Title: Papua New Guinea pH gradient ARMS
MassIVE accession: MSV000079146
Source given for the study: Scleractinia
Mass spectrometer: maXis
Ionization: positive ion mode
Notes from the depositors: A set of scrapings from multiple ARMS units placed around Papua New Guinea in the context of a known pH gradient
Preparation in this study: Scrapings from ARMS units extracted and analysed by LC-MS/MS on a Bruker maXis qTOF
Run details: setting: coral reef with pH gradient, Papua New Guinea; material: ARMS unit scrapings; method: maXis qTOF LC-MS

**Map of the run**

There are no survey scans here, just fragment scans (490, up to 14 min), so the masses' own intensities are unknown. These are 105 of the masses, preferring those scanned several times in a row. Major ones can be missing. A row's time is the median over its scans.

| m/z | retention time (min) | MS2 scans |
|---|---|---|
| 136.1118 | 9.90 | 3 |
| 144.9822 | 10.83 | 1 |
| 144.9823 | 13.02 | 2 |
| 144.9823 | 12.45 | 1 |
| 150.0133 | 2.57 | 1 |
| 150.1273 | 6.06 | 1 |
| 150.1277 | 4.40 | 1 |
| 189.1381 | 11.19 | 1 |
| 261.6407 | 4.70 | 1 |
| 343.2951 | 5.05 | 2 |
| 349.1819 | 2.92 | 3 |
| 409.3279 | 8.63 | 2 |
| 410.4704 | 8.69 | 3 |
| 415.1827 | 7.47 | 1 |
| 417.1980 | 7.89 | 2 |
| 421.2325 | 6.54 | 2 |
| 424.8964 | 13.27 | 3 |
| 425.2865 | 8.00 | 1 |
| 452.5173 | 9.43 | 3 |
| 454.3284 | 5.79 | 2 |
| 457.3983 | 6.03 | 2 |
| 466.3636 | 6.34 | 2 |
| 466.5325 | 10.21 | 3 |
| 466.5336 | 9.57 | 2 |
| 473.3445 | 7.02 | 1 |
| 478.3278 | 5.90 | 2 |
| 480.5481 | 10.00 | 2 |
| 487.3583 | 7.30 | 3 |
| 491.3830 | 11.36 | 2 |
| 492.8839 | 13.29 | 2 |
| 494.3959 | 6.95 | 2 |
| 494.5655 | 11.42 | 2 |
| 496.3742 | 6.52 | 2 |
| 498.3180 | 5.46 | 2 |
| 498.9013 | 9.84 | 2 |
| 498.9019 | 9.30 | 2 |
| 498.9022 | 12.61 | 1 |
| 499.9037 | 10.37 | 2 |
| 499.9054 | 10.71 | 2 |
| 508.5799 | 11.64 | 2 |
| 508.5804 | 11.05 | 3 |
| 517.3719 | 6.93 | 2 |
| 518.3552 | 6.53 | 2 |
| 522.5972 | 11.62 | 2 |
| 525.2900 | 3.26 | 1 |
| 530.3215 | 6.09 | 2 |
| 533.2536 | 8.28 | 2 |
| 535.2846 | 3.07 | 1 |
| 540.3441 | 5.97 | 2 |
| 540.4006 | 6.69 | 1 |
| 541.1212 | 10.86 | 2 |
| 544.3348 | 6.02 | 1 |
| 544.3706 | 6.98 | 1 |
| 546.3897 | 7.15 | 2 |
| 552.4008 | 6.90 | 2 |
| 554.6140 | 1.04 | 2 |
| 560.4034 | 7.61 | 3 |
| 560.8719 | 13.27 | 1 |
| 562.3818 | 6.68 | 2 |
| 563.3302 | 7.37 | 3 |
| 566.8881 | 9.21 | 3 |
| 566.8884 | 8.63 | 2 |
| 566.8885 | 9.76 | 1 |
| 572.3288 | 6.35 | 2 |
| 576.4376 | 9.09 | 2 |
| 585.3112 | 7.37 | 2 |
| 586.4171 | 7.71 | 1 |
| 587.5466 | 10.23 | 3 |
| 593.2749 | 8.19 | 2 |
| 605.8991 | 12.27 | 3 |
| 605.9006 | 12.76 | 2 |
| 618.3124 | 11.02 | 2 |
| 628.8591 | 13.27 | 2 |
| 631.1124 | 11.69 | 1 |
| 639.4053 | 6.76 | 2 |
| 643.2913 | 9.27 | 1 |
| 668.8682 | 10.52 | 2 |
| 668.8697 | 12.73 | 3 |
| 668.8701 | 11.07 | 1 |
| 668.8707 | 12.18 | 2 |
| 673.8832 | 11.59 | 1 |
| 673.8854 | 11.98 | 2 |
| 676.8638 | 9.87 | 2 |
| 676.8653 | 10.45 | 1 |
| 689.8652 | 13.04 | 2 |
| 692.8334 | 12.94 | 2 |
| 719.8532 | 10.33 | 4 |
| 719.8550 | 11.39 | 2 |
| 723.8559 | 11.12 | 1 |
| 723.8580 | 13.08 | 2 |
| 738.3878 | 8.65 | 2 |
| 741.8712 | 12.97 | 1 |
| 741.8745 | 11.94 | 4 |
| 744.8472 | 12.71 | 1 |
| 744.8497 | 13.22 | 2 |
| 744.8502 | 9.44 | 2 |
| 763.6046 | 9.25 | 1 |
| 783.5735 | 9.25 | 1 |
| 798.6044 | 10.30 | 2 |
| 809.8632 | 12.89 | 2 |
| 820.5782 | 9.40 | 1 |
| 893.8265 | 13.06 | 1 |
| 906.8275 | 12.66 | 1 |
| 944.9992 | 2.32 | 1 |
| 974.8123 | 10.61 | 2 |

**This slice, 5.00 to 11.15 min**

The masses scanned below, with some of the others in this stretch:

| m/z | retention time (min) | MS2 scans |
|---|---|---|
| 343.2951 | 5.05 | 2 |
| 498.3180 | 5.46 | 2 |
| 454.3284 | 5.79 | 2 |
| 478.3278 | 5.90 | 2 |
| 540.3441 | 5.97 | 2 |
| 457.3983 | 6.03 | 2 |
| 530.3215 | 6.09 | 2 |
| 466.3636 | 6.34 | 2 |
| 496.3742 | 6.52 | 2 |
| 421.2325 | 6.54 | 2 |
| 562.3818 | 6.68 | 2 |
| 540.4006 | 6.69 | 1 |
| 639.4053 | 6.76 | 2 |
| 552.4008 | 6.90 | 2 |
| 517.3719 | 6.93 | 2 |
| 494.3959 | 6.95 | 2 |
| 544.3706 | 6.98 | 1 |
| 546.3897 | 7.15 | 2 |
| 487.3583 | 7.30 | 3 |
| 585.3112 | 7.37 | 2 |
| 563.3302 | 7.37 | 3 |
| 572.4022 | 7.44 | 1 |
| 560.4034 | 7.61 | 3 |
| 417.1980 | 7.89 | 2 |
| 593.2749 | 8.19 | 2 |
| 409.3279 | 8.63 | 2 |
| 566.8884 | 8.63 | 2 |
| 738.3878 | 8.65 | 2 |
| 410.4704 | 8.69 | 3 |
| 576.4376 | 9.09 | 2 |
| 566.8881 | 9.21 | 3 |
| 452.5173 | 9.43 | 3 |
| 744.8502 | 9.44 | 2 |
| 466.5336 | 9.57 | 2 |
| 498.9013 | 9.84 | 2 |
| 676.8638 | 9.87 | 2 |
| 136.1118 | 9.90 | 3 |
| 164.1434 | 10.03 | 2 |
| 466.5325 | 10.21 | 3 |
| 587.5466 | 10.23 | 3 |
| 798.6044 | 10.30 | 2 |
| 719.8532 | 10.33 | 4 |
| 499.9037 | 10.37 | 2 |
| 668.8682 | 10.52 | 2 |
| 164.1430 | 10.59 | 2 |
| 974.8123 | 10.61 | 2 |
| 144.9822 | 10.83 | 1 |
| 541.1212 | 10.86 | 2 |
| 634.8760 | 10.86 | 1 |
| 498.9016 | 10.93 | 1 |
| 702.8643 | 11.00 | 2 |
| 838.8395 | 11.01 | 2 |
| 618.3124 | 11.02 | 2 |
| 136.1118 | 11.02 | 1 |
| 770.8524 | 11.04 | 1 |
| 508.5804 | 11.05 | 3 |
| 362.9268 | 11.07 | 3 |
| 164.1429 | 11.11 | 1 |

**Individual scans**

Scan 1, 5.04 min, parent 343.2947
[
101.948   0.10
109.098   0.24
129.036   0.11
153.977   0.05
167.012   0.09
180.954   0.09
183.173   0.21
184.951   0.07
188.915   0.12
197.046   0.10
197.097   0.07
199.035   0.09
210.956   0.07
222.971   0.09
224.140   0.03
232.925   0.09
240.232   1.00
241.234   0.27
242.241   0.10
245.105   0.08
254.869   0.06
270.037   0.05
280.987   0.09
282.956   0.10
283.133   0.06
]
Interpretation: The ion is C19H39N2O3+. Class: Carboxylic acids and derivatives.
Peak assignments:
  m/z 240.232 C15H30NO+
  m/z 183.173 C12H23O+

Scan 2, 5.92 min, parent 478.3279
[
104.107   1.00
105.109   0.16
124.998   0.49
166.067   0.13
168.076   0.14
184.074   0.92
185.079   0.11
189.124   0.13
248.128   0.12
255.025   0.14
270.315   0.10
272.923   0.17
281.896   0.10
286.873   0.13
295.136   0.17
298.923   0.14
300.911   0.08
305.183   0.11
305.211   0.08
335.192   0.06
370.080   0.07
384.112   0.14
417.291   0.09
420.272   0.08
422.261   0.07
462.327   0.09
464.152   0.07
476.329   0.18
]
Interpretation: The ion is C24H49NO6P+. Class: Glycerophospholipids.
Peak assignments:
  m/z 422.261 C20H41NO6P+ loss of C4H8
  m/z 270.315 C18H40N+
  m/z 248.128 C14H18NO3+
  m/z 168.076 C5H15NO3P+
  m/z 124.998 C2H6O4P+
  m/z 104.107 C5H14NO+

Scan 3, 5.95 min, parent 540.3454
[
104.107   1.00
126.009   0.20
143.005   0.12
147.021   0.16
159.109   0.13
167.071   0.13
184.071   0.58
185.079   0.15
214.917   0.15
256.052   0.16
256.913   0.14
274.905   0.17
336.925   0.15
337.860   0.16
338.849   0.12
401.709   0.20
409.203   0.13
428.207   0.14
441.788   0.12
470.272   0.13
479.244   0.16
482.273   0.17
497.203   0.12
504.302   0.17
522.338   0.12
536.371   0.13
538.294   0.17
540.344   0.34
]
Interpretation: A weak lead: LPC 21:4, C29H52NO7P, [M+H-H2O]+.
Peak assignments:
  m/z 540.344 precursor
  m/z 522.338 C29H49NO5P+ loss of H2O
  m/z 184.071 C5H15NO4P+
  m/z 167.071 C9H11O3+
  m/z 104.107 C5H14NO+

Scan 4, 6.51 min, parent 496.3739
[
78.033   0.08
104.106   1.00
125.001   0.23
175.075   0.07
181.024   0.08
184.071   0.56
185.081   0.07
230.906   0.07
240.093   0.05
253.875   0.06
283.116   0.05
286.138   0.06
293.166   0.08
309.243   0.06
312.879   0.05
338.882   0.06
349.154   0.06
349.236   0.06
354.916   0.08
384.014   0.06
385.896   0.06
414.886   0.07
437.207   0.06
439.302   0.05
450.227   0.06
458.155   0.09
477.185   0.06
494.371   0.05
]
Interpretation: Tentative composition C25H55NO6P+. Class: Glycerophospholipids.
Peak assignments:
  m/z 286.138 C10H25NO6P+
  m/z 184.071 C5H15NO4P+
  m/z 181.024 C5H10O5P+
  m/z 175.075 C11H11O2+
  m/z 125.001 C2H6O4P+
  m/z 104.106 C5H14NO+
  m/z 78.033 C5H4N+

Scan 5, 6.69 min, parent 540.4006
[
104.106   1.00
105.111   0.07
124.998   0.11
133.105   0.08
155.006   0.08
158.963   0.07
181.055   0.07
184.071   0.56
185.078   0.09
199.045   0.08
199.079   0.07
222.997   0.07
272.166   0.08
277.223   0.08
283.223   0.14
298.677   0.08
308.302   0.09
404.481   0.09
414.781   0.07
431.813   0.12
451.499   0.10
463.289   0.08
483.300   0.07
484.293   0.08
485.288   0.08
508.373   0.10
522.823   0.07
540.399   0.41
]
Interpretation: Tentative composition C27H59NO7P+.
Peak assignments:
  m/z 540.399 precursor
  m/z 508.373 C26H55NO6P+ loss of CH4O
  m/z 283.223 C17H31O3+
  m/z 184.071 C5H15NO4P+
  m/z 124.998 C2H6O4P+
  m/z 104.106 C5H14NO+

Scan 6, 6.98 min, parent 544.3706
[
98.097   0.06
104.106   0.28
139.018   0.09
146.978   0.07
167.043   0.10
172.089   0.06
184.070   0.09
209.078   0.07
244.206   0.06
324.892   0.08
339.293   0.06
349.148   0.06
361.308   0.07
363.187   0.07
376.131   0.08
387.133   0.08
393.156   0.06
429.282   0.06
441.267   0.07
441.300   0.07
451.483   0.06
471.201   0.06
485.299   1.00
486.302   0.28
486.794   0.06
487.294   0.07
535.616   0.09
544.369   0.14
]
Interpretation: Tentative composition C27H56NNaO6P+. Class: Glycerophospholipids.
Peak assignments:
  m/z 485.299 C24H47NaO6P+ loss of C3H9N
  m/z 363.187 C15H33NaO6P+
  m/z 104.106 C5H14NO+
  m/z 98.097 C6H12N+

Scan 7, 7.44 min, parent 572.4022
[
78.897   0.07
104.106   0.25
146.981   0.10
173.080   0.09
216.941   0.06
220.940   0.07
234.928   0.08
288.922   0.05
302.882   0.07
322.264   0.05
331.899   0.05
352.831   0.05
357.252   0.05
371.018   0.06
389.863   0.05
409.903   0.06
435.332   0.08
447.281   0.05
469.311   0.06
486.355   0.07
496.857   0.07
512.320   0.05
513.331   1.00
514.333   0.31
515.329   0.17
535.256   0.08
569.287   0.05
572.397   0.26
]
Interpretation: Tentative composition C29H60NNaO6P+. Another ion of the same compound would help confirm this.
Peak assignments:
  m/z 572.397 precursor
  m/z 513.331 C26H51NaO6P+ loss of C3H9N
  m/z 146.981 C2H5NaO4P+
  m/z 104.106 C5H14NO+

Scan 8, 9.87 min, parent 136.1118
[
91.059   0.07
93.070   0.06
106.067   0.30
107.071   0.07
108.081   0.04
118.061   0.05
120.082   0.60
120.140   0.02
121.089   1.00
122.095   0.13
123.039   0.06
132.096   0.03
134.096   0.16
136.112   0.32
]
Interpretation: The ion is C9H14N+.
Peak assignments:
  m/z 136.112 precursor
  m/z 120.082 C8H10N+ loss of CH4
  m/z 93.070 C7H9+ loss of C2H5N

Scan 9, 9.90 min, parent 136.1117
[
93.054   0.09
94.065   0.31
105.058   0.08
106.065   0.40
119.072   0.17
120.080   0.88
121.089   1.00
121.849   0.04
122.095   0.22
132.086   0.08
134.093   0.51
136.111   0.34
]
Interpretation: The ion is C9H14N+. Class: Pyridines and derivatives.
Peak assignments:
  m/z 136.111 precursor
  m/z 120.080 C8H10N+ loss of CH4
  m/z 106.065 C7H8N+ loss of C2H6
  m/z 94.065 C6H8N+ loss of C3H6

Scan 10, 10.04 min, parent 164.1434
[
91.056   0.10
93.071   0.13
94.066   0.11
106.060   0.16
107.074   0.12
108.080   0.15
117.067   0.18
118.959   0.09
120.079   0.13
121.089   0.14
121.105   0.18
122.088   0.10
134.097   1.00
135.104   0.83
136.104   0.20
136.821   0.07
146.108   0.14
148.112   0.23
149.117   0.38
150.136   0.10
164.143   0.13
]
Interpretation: C11H18N+; most likely C11H17N as [M+H]+. No structure assigned. Class: Pyridines and derivatives.
Peak assignments:
  m/z 164.143 precursor
  m/z 148.112 C10H14N+ loss of CH4
  m/z 134.097 C9H12N+ loss of C2H6
  m/z 120.079 C8H10N+ loss of C3H8
  m/z 108.080 C7H10N+ loss of C4H8
  m/z 94.066 C6H8N+ loss of C5H10
  m/z 93.071 C7H9+ loss of C4H9N

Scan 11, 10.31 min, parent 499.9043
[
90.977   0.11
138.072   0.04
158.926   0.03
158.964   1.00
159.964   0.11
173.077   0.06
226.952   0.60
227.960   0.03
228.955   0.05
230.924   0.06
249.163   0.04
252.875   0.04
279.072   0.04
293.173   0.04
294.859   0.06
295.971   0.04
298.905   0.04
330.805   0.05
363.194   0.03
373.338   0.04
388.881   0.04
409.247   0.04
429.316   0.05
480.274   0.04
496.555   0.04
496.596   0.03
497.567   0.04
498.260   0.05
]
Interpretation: Reads as inorganic or metal-containing ion. This scan alone may not settle the call.

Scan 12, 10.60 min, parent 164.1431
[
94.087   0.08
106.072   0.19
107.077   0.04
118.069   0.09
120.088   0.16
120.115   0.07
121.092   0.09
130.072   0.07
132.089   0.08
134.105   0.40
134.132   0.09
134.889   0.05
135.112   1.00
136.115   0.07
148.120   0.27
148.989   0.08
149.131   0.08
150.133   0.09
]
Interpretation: Tentative composition C11H18N+. This scan alone may not settle the call. Much of the strong signal is not assigned to this ion.

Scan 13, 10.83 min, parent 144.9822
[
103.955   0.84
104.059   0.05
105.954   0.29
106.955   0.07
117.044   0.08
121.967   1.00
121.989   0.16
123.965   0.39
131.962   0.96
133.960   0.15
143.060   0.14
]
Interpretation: Reads as inorganic or metal-containing ion.

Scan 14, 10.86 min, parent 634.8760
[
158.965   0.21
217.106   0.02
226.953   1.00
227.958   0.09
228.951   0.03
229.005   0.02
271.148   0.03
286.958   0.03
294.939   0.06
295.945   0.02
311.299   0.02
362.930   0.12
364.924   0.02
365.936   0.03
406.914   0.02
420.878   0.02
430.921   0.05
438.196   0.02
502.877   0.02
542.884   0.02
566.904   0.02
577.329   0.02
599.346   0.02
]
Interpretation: Reads as salt cluster ion.

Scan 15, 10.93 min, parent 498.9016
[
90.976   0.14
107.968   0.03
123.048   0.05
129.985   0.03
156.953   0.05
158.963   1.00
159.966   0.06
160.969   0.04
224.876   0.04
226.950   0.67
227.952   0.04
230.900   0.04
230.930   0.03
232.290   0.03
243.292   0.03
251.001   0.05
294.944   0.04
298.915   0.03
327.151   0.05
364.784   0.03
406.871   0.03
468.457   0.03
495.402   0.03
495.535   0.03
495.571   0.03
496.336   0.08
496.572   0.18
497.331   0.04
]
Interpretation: Reads as salt cluster ion.

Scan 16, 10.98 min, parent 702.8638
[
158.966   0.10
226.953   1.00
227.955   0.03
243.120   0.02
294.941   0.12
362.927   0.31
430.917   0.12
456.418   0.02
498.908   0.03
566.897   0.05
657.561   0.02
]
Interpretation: Reads as salt cluster ion. This scan alone may not settle the call.

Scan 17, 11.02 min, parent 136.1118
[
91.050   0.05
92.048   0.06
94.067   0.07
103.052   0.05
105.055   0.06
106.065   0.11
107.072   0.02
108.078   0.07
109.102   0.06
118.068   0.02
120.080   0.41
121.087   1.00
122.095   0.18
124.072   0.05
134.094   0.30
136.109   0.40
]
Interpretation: The ion is C9H14N+. Class: Pyridines and derivatives.
Peak assignments:
  m/z 122.095 C8H12N+ loss of CH2
  m/z 120.080 C8H10N+ loss of CH4
  m/z 109.102 C8H13+ loss of HCN
  m/z 106.065 C7H8N+ loss of C2H6
  m/z 92.048 C6H6N+ loss of C3H8

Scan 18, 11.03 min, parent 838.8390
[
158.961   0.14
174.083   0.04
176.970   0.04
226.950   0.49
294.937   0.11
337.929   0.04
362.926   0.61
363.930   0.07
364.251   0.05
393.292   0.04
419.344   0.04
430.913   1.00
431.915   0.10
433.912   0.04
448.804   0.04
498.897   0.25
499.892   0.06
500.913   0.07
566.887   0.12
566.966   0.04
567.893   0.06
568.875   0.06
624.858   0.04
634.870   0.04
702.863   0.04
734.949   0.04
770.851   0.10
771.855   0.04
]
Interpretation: Reads as salt cluster ion.

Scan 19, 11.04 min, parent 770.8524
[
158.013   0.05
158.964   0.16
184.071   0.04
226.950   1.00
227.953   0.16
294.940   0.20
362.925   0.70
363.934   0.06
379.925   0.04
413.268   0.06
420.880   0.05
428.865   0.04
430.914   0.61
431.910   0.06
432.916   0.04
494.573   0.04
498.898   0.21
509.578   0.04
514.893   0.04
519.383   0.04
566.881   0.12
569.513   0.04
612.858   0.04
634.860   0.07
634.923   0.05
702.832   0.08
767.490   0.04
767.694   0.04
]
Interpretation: Reads as salt cluster ion.

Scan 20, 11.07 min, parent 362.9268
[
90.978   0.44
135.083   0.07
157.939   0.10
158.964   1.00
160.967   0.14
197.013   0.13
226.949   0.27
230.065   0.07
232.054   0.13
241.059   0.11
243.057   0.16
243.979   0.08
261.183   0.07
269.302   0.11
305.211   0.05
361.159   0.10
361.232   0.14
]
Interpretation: Reads as salt cluster ion. This scan alone may not settle the call.

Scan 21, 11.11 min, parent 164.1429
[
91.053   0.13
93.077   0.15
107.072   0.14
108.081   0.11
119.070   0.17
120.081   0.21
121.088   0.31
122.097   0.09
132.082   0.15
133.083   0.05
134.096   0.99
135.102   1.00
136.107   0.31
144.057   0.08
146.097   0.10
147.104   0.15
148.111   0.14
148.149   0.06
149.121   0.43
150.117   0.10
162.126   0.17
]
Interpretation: C11H18N+; most likely C11H17N as [M+H]+. No structure assigned.
Peak assignments:
  m/z 148.111 C10H14N+ loss of CH4
  m/z 134.096 C9H12N+ loss of C2H6
  m/z 122.097 C8H12N+ loss of C3H6
  m/z 120.081 C8H10N+ loss of C3H8
  m/z 108.081 C7H10N+ loss of C4H8
  m/z 91.053 C7H7+ loss of C4H11N

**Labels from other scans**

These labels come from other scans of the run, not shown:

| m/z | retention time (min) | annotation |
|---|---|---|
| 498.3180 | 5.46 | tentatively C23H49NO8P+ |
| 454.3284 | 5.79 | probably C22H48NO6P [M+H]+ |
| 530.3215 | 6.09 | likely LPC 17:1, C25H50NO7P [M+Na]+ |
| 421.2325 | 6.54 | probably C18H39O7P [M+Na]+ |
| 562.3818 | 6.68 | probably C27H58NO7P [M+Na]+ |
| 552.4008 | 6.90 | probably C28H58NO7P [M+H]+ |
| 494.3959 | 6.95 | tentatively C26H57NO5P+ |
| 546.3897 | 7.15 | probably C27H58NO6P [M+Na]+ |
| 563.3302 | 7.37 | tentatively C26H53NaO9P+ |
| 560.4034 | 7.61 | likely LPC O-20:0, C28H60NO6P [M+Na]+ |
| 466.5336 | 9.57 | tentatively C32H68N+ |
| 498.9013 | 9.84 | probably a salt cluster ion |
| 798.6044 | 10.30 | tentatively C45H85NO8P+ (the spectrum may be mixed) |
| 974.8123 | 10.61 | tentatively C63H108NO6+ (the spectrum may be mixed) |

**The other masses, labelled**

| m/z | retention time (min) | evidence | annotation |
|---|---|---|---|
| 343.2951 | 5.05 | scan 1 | C19H39N2O3+ |
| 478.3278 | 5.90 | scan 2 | C24H49NO6P+ |
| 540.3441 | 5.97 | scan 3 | tentatively LPC 21:4, C29H52NO7P [M+H-H2O]+ |
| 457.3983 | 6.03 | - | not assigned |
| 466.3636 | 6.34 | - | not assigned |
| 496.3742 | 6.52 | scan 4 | tentatively C25H55NO6P+ |
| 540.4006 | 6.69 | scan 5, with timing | probably [M+H]+ of the molecule that gives 562.3818 (C27H58NO7P) |
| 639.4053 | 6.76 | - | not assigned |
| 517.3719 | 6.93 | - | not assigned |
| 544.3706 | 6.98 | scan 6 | tentatively C27H56NNaO6P+ |
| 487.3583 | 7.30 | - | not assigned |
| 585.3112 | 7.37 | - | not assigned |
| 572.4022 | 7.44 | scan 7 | tentatively C29H60NNaO6P+ |
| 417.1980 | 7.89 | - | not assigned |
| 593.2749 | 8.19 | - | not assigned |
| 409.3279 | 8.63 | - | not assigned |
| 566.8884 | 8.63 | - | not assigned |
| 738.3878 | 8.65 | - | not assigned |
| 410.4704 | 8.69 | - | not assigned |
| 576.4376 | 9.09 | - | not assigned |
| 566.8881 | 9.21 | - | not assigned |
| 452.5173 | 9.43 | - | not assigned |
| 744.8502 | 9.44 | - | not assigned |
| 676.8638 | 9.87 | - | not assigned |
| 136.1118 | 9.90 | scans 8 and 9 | C9H14N+ |
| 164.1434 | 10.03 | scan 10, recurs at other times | probably C11H17N [M+H]+ (perhaps background, or a peak's tail) |
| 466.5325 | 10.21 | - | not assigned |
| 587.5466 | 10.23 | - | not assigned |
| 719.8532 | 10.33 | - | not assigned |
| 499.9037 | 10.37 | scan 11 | probably an inorganic or metal-containing ion |
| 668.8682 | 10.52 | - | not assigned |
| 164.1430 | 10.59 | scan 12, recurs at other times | tentatively C11H18N+ (the spectrum may be mixed) (perhaps background, or a peak's tail) |
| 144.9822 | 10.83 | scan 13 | probably an inorganic or metal-containing ion |
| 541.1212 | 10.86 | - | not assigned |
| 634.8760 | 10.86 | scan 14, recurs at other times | probably a salt cluster ion (perhaps background, or a peak's tail) |
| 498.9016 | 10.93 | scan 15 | probably a salt cluster ion |
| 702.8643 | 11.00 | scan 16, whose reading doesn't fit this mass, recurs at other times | not assigned (perhaps background, or a peak's tail) |
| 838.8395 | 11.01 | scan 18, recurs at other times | probably a salt cluster ion (perhaps background, or a peak's tail) |
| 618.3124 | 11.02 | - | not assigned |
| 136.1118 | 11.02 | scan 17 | C9H14N+ |
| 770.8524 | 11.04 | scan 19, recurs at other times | probably a salt cluster ion (perhaps background, or a peak's tail) |
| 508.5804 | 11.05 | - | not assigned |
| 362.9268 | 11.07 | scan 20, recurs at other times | probably a salt cluster ion (perhaps background, or a peak's tail) |
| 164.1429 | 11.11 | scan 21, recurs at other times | probably C11H17N [M+H]+ (perhaps background, or a peak's tail) |

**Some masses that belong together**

- At 6.68 min, 2 masses probably come from one molecule, C27H58NO7P: 562.3818 [M+Na]+ and 540.4006 [M+H]+.